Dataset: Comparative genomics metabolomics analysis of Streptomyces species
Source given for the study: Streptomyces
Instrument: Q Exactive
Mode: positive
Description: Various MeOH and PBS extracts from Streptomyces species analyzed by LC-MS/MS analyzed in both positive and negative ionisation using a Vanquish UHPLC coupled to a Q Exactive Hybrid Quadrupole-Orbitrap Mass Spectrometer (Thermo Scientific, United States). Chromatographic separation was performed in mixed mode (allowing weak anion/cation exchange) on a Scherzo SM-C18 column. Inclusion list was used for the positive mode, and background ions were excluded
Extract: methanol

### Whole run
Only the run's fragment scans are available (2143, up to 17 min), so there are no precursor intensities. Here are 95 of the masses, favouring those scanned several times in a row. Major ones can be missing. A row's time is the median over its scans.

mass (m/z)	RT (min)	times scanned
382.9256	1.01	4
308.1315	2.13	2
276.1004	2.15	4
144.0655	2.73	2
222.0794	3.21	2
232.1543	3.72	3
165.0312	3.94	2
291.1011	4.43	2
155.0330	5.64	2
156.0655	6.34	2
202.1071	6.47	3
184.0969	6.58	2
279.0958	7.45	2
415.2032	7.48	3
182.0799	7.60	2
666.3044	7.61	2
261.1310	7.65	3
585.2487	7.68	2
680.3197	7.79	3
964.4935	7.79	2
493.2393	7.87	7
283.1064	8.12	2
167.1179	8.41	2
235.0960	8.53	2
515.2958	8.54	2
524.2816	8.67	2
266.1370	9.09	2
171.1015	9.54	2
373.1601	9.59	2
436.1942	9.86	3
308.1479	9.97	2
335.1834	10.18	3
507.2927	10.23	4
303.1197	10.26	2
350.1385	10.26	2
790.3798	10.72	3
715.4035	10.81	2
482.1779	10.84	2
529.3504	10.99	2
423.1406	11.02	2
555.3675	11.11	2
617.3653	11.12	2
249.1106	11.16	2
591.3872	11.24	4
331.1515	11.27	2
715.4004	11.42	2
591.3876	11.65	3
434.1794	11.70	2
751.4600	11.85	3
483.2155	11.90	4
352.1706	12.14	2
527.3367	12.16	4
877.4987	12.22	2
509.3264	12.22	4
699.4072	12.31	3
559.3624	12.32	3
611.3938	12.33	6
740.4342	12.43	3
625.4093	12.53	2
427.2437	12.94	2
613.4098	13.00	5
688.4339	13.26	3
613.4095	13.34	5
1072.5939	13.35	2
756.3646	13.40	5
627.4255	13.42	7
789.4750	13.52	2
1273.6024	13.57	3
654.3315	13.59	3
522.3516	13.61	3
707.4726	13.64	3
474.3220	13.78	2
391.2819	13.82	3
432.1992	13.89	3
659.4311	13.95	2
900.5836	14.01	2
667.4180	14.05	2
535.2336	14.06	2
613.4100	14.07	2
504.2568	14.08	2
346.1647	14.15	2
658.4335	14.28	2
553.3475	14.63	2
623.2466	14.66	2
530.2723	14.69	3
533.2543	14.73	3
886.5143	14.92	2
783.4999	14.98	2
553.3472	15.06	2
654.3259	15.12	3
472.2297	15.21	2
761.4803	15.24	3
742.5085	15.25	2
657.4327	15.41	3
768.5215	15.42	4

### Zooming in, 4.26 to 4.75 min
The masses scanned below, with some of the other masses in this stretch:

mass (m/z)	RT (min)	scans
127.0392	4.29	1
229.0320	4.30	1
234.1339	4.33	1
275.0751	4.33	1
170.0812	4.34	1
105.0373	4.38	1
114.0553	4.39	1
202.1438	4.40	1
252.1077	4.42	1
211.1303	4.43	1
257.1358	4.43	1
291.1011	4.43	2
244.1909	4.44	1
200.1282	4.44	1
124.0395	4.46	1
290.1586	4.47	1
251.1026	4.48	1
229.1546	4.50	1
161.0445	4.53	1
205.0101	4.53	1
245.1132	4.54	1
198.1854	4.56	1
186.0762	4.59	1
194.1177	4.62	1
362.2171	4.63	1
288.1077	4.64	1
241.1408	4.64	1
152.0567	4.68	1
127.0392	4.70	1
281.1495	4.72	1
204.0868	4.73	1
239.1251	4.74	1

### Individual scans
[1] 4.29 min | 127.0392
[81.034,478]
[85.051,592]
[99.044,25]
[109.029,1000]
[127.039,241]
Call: The ion is C6H7O3+. Likely class: Phenols.

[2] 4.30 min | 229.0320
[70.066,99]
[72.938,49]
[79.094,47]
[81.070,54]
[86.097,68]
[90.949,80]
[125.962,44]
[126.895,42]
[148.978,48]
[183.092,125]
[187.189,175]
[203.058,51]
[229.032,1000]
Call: Formula: undetermined. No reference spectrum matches.

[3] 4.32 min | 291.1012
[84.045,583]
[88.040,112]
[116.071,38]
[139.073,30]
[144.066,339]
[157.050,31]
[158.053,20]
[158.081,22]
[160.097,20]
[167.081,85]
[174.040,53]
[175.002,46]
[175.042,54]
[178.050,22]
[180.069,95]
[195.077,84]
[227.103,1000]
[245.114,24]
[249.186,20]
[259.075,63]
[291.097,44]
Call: The ion is C11H19N2O5S+. Likely class: Carboxylic acids and derivatives.

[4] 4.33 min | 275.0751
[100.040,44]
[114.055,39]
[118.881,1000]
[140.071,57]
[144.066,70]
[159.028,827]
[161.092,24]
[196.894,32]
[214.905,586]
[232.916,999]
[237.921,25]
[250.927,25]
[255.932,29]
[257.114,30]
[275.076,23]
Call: The ion is C10H12N4NaO4+. Some main peaks are unassigned, so the spectrum may be mixed.

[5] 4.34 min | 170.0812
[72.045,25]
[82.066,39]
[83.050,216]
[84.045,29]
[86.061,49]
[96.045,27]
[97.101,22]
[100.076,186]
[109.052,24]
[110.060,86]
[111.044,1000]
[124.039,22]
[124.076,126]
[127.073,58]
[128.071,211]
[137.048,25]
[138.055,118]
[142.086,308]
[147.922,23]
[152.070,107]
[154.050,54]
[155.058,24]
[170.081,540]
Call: The ion is C8H12NO3+.

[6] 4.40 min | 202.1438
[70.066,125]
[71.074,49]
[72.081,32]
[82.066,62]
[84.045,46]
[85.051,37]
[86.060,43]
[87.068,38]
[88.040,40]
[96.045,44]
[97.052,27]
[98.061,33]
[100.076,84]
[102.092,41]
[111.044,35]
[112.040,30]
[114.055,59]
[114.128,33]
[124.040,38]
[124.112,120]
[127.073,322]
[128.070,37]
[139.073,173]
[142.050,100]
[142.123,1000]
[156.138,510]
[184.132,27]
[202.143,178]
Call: C10H20NO3+; most likely C10H19NO3 as [M+H]+. No structure assigned. Likely class: Carboxylic acids and derivatives.
Possible structures for C10H19NO3 [M+H]+ (probability):
CC(=O)C(C)NC(CC(C)C)C(=O)O (in silico) 0.13
CC(=O)CC(C)NC(C(=O)O)C(C)C 0.04
CCC(C)C(NC(C)C(C)=O)C(=O)O (in silico) 0.03
something else 0.80

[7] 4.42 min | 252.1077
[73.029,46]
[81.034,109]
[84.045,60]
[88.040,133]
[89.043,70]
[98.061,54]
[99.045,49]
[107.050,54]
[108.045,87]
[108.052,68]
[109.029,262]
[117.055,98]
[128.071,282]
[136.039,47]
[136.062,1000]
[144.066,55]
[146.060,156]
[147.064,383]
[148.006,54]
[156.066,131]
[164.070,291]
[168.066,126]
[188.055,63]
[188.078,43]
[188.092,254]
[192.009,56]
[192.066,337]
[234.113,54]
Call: Neutral losses: CH2O2 + H2O to 188.092. By mass alone: 136.062 C5H6N5+, 128.071 C6H10NO2+, 109.029 C6H5O2+, 88.040 C3H6NO2+, 81.034 C5H5O+. Often a marker: 136.062 (protonated adenine); isomers are possible. Formula: undetermined. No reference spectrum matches.

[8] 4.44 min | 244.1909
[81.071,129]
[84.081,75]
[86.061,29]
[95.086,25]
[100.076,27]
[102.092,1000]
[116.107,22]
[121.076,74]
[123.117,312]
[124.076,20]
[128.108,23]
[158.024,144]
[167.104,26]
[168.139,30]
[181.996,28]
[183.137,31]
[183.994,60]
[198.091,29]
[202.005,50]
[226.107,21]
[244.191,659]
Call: The ion is C13H26NO3+.

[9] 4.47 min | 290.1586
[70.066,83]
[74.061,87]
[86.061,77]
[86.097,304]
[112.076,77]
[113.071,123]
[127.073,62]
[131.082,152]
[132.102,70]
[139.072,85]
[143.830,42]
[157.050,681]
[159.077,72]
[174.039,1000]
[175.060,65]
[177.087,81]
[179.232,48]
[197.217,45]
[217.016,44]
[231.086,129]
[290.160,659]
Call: Neutral losses: C3H9N to 231.086. By mass alone: 131.082 C5H11N2O2+, 113.071 C5H9N2O+, 86.097 C5H12N+, 74.061 C3H8NO+, 70.066 C4H8N+. Often a marker: 86.097 (leucine or isoleucine immonium); isomers are possible. Formula: undetermined. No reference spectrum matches.

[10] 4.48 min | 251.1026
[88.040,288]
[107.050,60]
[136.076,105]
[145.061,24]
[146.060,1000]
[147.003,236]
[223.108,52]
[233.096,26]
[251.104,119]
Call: The ion is C12H15N2O4+.
Possible structures (probability):
Cyclo-(D-seryl-tyrosyl), O=C1NC(Cc2ccc(O)cc2)C(=O)NC1CO as [M+H]+ 0.08
Ser-Tyr, NC(CO)C(=O)NC(Cc1ccc(O)cc1)C(=O)O as [M+H-H2O]+ 0.04
something else 0.88

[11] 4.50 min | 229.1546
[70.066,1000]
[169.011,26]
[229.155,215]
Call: C11H21N2O3+; most likely C11H20N2O3 as [M+H]+. No structure assigned. Likely class: Carboxylic acids and derivatives.
Possible structures for C11H20N2O3 [M+H]+ (probability):
Pro-ile, CCC(C)C(NC(=O)C1CCCN1)C(=O)O 0.29
something else 0.71

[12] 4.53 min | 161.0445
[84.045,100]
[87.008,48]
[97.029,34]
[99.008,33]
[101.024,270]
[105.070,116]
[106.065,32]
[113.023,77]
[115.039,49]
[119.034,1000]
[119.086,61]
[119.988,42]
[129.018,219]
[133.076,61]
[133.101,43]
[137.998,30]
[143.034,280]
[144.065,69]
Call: The ion is C6H9O5+.

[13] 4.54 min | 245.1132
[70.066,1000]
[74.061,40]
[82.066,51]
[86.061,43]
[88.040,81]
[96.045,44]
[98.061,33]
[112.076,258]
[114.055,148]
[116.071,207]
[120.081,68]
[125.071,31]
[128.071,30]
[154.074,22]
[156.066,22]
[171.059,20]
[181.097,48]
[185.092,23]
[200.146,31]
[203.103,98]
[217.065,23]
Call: C10H17N2O5+; most likely C10H16N2O5 as [M+H]+. No structure assigned. Likely class: Carboxylic acids and derivatives.
Possible structures for C10H16N2O5 [M+H]+ (probability):
CC(=O)N1CCCC1C(=O)NC(CO)C(=O)O (in silico) 0.09
Prolylglutamic acid, O=C(O)CCC(NC(=O)C1CCCN1)C(=O)O 0.03
something else 0.88

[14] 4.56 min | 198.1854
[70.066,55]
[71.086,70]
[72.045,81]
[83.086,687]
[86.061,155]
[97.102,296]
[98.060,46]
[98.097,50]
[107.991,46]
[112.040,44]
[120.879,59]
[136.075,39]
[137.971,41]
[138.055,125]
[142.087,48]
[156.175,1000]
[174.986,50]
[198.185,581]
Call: C12H24NO+; most likely C12H23NO as [M+H]+. No structure assigned.

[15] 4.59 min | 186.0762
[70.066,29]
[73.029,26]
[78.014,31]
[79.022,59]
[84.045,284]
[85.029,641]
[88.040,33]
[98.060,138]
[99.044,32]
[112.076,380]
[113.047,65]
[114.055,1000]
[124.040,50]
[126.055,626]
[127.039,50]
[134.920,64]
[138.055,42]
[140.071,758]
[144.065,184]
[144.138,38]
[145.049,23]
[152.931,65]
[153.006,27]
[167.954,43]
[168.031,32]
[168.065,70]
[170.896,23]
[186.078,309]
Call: The ion is C8H12NO4+.

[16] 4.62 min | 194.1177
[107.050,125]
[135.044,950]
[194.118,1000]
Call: The ion is C11H16NO2+.

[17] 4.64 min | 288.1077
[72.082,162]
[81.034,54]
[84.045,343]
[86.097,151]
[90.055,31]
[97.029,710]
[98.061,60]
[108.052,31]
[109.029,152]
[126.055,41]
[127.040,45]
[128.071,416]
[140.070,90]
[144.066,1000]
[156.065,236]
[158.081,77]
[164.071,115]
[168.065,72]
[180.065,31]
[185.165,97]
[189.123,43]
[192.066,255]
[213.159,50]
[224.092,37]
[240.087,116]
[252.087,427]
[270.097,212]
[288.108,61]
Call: The ion is C12H18NO7+.

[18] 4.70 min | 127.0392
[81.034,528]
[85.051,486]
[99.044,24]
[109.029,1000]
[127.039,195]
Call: The ion is C6H7O3+. Likely class: Phenols.

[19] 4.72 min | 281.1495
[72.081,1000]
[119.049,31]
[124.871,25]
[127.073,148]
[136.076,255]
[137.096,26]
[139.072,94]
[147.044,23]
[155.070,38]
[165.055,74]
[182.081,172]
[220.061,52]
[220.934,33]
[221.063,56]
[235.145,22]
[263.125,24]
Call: C14H21N2O4+; most likely C14H20N2O4 as [M+H]+. No structure assigned. Likely class: Carboxylic acids and derivatives.

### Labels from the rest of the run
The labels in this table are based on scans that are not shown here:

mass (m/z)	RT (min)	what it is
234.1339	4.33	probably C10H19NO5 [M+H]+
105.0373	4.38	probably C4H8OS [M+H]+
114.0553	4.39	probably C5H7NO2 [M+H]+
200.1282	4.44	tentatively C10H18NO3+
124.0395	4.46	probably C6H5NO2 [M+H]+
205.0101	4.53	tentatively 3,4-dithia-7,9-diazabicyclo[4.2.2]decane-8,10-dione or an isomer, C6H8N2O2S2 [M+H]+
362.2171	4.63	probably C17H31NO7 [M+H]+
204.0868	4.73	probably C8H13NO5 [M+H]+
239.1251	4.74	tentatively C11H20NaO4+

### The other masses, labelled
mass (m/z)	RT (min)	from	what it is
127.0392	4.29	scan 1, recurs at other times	C6H7O3+ (perhaps background, or a peak's tail)
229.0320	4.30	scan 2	not assigned
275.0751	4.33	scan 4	probably C10H12N4NaO4+ (the spectrum may be mixed)
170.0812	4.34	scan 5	C8H12NO3+
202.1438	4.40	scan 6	probably C10H19NO3 [M+H]+
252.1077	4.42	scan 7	not assigned
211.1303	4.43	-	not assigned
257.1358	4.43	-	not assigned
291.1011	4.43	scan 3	C11H19N2O5S+
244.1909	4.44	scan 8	C13H26NO3+
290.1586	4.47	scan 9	not assigned
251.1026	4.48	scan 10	C12H15N2O4+
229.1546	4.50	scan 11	probably C11H20N2O3 [M+H]+
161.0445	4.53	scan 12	C6H9O5+
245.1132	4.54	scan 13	probably C10H16N2O5 [M+H]+
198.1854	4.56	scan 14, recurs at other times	probably C12H23NO [M+H]+ (perhaps background, or a peak's tail)
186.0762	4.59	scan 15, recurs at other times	C8H12NO4+ (perhaps background, or a peak's tail)
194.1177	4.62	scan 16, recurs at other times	C11H16NO2+ (perhaps background, or a peak's tail)
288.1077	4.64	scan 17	C12H18NO7+
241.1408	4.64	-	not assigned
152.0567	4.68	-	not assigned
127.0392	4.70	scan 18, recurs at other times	C6H7O3+ (perhaps background, or a peak's tail)
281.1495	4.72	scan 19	probably C14H20N2O4 [M+H]+